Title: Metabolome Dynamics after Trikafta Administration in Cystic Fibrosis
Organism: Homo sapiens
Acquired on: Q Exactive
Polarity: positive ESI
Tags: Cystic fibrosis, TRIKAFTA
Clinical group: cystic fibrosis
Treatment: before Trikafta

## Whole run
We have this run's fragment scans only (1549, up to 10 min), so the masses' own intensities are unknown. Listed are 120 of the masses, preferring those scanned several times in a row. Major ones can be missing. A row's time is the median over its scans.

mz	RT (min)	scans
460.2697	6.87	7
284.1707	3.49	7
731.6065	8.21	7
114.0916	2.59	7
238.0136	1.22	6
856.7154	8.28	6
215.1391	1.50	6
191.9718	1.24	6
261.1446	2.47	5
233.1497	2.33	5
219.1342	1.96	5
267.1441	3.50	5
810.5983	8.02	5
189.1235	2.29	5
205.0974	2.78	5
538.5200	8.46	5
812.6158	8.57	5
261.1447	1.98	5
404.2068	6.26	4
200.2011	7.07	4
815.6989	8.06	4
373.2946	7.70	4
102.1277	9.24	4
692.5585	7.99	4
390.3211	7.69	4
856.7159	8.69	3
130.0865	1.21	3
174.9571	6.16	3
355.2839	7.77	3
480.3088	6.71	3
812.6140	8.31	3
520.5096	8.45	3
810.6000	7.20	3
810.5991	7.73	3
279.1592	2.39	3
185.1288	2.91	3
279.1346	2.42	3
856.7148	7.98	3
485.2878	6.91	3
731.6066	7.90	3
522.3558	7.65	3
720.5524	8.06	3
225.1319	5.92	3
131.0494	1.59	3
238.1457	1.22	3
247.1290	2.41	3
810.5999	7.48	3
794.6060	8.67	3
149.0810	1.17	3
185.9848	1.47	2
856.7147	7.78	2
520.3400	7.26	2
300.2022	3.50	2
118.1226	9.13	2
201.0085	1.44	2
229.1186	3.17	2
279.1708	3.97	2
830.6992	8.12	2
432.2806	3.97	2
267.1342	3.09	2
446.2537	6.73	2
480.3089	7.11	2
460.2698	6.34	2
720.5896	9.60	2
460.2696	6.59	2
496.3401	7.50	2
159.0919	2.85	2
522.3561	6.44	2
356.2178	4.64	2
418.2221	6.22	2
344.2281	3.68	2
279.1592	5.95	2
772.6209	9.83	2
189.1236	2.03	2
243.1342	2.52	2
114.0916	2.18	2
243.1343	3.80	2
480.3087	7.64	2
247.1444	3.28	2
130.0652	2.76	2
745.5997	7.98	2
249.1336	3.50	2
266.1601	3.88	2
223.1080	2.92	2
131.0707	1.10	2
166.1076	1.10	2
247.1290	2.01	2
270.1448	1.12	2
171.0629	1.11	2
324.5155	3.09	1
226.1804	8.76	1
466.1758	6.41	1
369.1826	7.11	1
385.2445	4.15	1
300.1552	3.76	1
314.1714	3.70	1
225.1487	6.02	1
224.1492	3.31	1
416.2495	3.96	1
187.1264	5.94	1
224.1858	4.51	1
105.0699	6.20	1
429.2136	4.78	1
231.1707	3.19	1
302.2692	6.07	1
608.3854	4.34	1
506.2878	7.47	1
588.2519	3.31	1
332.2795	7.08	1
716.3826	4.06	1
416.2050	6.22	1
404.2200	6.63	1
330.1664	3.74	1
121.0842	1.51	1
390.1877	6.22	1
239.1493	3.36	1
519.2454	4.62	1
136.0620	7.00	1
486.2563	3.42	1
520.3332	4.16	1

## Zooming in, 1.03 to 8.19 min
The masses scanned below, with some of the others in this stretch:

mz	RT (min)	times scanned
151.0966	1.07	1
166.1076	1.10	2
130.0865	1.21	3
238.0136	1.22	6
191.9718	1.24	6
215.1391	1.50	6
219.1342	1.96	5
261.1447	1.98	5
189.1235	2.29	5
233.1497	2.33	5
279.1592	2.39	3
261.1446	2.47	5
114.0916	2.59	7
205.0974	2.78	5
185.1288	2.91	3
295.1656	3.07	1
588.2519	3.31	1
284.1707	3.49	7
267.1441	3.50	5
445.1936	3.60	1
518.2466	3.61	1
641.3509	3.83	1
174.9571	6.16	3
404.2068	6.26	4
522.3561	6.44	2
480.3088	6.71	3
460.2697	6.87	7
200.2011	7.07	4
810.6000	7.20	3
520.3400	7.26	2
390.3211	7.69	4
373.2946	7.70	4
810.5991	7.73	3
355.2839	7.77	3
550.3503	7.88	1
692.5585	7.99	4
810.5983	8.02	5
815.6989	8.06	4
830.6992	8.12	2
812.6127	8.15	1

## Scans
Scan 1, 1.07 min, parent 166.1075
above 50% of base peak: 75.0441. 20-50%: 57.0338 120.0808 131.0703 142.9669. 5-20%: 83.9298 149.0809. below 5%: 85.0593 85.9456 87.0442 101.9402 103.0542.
Composition C6H16NO4+; not identified further. Estimated probability 0.99.
Fragment ions: 149.0809: C6H13O4+ (loss of NH3) | 131.0703: C6H11O3+ (loss of H2O + NH3) | 75.0441: C3H7O2+ (loss of C3H9NO2) | 57.0338: C3H5O+

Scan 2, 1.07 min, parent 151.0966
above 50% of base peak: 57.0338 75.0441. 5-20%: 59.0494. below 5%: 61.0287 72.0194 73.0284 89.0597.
Ion C6H15O4+, likely [M+H]+ of C6H14O4; structure open. Estimated probability 0.97.
Fragment ions: 75.0441: C3H7O2+ (loss of C3H8O2) | 73.0284: C3H5O2+ | 59.0494: C3H7O+ (loss of C3H8O3) | 57.0338: C3H5O+

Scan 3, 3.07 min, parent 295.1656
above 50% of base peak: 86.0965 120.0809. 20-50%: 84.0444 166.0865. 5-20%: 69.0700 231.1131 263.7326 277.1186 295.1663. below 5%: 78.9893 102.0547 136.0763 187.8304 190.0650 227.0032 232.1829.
Ion C15H23N2O4+, likely [M+H]+ of C15H22N2O4; structure open. Estimated probability 0.96. Class: Carboxylic acids and derivatives.
Fragment ions: 295.1663: C15H23N2O4+ (precursor) | 231.1131: C13H15N2O2+ | 166.0865: C9H12NO2+ (loss of C6H11NO2) | 136.0763: C8H10NO+ (loss of C7H13NO3) | 120.0809: C8H10N+ (loss of C7H13NO4) | 102.0547: C4H8NO2+ (loss of C11H15NO2) | 86.0965: C5H12N+ | 84.0444: C4H6NO+ | 69.0700: C5H9+

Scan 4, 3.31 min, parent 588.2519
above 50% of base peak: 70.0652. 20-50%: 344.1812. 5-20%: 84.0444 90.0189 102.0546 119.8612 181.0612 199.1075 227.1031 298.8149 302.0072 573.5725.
Ion C24H38N5O12+, likely [M+H]+ of C24H37N5O12; structure open. Estimated probability 0.96. Class: Polypeptides.
Fragment ions: 344.1812: C15H26N3O6+ | 227.1031: C10H15N2O4+ | 199.1075: C9H15N2O3+ | 181.0612: C8H9N2O3+ | 102.0546: C4H8NO2+ | 90.0189: C2H4NO3+ | 84.0444: C4H6NO+ | 70.0652: C4H8N+
Ranked candidates for C24H37N5O12 [M+H]+: CC(C)C(NC(=O)C(CCC(=O)O)NC(=O)C1CCCN1C(=O)C(CC(=O)O)NC(=O)C(N)CCC(=O)O)C(=O)O (in silico) 17% | something else 83%

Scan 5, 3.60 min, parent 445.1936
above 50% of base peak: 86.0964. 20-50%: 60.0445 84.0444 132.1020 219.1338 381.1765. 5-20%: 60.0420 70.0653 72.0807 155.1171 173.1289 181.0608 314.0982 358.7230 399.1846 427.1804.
Ion C18H29N4O9+, likely [M+H]+ of C18H28N4O9; structure open. Estimated probability 0.90.
Fragment ions: 381.1765: C17H25N4O6+ (loss of CH2O2 + H2O) | 314.0982: C12H16N3O7+ (loss of C6H13NO2) | 219.1338: C9H19N2O4+ | 181.0608: C8H9N2O3+ | 173.1289: C8H17N2O2+ | 155.1171: C8H15N2O+ | 132.1020: C6H14NO2+ | 86.0964: C5H12N+ | 84.0444: C4H6NO+ | 72.0807: C4H10N+ | 70.0653: C4H8N+ | 60.0445: C2H6NO+
Ranked candidates for C18H28N4O9 [M+H]+: CCC(C)C(NC(=O)C(CO)NC(=O)C(CC(=O)O)NC(=O)C1CCC(=O)N1)C(=O)O (in silico) 16% | something else 84%

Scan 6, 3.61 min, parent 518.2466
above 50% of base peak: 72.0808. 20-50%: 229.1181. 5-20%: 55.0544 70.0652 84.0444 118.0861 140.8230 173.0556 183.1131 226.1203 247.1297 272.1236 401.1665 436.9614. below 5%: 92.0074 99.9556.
Ion C21H36N5O10+, likely [M+H]+ of C21H35N5O10; structure open. Estimated probability 0.96.
Fragment ions: 401.1665: C16H25N4O8+ (loss of C5H11NO2) | 272.1236: C11H18N3O5+ | 247.1297: C10H19N2O5+ | 229.1181: C10H17N2O4+ | 183.1131: C9H15N2O2+ | 173.0556: C6H9N2O4+ | 118.0861: C5H12NO2+ | 84.0444: C4H6NO+ | 72.0808: C4H10N+ | 70.0652: C4H8N+ | 55.0544: C4H7+
Ranked candidates for C21H35N5O10 [M+H]+: CC(C)C(NC(=O)C(CCC(=O)O)NC(=O)C(NC(=O)CNC(=O)C(N)CC(=O)O)C(C)C)C(=O)O (in silico) 15% | something else 85%

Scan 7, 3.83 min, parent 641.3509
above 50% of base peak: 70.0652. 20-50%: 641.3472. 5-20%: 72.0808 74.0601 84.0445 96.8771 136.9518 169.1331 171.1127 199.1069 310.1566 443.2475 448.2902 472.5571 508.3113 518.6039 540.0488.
Ion C29H49N6O10+, likely [M+H]+ of C29H48N6O10; structure open. Estimated probability 0.96. Class: Polypeptides.
Fragment ions: 641.3472: C29H49N6O10+ (precursor) | 448.2902: C22H42NO8+ (loss of C7H7N5O2) | 199.1069: C9H15N2O3+ | 171.1127: C8H15N2O2+ | 169.1331: C9H17N2O+ | 84.0445: C4H6NO+ | 74.0601: C3H8NO+ | 72.0808: C4H10N+ | 70.0652: C4H8N+
Ranked candidates for C29H48N6O10 [M+H]+: CC(C)CC(NC(=O)C(NC(=O)C1CCCN1C(=O)C1CCCN1C(=O)C(N)C(C)O)C(C)C)C(=O)NC(CC(=O)O)C(=O)O (in silico) 16% | something else 84%

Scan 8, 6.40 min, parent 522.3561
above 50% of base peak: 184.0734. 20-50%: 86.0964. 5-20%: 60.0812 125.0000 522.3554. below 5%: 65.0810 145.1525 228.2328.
Composition C26H53NO7P+; not identified further. Estimated probability 1.00.
Fragment ions: 522.3554: C26H53NO7P+ (precursor) | 184.0734: C5H15NO4P+ | 125.0000: C2H6O4P+ | 86.0964: C5H12N+ | 60.0812: C3H10N+

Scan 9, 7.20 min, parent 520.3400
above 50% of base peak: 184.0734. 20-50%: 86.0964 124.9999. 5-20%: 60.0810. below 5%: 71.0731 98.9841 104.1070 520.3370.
[M+H]+ of LPC 18:2, C26H50NO7P; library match, given at the level the spectrum supports. (lysophosphatidylcholine).
Fragment ions: 520.3370: C26H51NO7P+ (precursor) | 184.0734: C5H15NO4P+ | 124.9999: C2H6O4P+ | 104.1070: C5H14NO+ | 98.9841: H4O4P+ | 86.0964: C5H12N+

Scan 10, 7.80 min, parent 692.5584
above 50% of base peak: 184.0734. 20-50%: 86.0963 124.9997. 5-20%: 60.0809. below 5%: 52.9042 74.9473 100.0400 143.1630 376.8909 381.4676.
[M+H]+ of PC O-30:0, C38H78NO7P (rule-based lipid annotation).
Fragment ions: 184.0734: C5H15NO4P+ | 124.9997: C2H6O4P+ | 86.0963: C5H12N+ | 60.0809: C3H10N+

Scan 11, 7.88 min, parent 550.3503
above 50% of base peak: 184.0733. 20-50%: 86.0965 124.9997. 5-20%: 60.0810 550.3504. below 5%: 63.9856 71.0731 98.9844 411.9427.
Composition C27H53NO8P+; not identified further. Estimated probability 1.00. Class: Glycerophospholipids.
Fragment ions: 550.3504: C27H53NO8P+ (precursor) | 184.0733: C5H15NO4P+ | 124.9997: C2H6O4P+ | 86.0965: C5H12N+ | 60.0810: C3H10N+

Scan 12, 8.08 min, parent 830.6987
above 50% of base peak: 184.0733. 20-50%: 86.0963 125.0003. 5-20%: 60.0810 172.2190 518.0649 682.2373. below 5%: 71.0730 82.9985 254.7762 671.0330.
ether phosphatidylcholine; PC O-40:1; C48H96NO7P; [M+H]+.
Fragment ions: 184.0733: C5H15NO4P+ | 125.0003: C2H6O4P+ | 86.0963: C5H12N+ | 60.0810: C3H10N+

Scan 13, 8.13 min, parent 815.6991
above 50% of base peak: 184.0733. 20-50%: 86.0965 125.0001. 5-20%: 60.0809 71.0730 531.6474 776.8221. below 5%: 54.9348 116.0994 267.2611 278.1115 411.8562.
SM 42:1;O2, C47H95N2O6P, [M+H]+; sphingomyelin by its class-specific fragments.
Fragment ions: 184.0733: C5H15NO4P+ | 125.0001: C2H6O4P+ | 86.0965: C5H12N+ | 60.0809: C3H10N+

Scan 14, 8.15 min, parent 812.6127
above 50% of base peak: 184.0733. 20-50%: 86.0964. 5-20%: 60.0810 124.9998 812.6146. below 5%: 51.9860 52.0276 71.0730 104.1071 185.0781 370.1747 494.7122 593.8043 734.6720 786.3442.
Lipid PC 38:3 (C46H86NO8P, [M+H]+); chains and positions are not fixed. Estimated probability 0.97.
Fragment ions: 812.6146: C46H87NO8P+ (precursor) | 184.0733: C5H15NO4P+ | 124.9998: C2H6O4P+ | 86.0964: C5H12N+ | 60.0810: C3H10N+

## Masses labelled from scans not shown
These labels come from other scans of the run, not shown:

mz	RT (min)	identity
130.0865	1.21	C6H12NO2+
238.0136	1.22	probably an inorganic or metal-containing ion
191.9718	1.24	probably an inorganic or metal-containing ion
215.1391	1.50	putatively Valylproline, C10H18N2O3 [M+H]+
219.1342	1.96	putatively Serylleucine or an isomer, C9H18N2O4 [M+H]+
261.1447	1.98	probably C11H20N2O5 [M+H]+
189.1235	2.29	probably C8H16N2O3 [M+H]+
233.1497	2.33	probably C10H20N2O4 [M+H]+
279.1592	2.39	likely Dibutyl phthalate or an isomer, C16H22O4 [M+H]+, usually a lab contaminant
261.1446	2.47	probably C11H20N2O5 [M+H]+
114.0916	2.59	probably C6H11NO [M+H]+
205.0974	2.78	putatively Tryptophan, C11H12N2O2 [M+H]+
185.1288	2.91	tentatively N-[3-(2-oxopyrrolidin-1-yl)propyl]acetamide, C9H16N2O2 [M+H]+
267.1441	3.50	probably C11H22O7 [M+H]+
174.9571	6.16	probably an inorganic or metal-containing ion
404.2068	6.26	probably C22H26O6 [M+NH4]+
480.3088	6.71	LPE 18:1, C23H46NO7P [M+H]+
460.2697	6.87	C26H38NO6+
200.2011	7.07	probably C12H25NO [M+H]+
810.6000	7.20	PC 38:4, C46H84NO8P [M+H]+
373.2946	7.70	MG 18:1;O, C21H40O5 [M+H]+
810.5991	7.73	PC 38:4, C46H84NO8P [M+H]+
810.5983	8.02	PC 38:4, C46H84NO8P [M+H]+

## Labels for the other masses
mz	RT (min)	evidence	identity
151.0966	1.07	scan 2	probably C6H14O4 [M+H]+
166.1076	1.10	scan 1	C6H16NO4+
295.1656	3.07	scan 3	probably C15H22N2O4 [M+H]+
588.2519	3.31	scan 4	probably C24H37N5O12 [M+H]+
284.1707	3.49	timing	probably [M+NH4]+ of the molecule that gives 267.1441 (C11H22O7)
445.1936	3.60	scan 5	probably C18H28N4O9 [M+H]+
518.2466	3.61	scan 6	probably C21H35N5O10 [M+H]+
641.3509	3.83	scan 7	probably C29H48N6O10 [M+H]+
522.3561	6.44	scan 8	C26H53NO7P+
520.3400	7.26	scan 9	putatively LPC 18:2, C26H50NO7P [M+H]+
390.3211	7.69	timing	probably [M+NH4]+ of the molecule that gives 373.2946 (MG 18:1;O)
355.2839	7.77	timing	probably [M+H-H2O]+ of the molecule that gives 373.2946 (MG 18:1;O)
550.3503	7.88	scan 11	C27H53NO8P+
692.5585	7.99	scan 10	PC O-30:0, C38H78NO7P [M+H]+
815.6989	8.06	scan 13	SM 42:1;O2, C47H95N2O6P [M+H]+
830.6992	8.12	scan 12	PC O-40:1, C48H96NO7P [M+H]+
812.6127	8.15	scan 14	PC 38:3, C46H86NO8P [M+H]+

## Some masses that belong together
- At 3.50 min, 2 masses probably come from one molecule, C11H22O7: 267.1441 [M+H]+ and 284.1707 [M+NH4]+.
- At 7.70 min, 3 masses probably come from one molecule, MG 18:1;O (C21H40O5): 373.2946 [M+H]+, 390.3211 [M+NH4]+ and 355.2839 [M+H-H2O]+.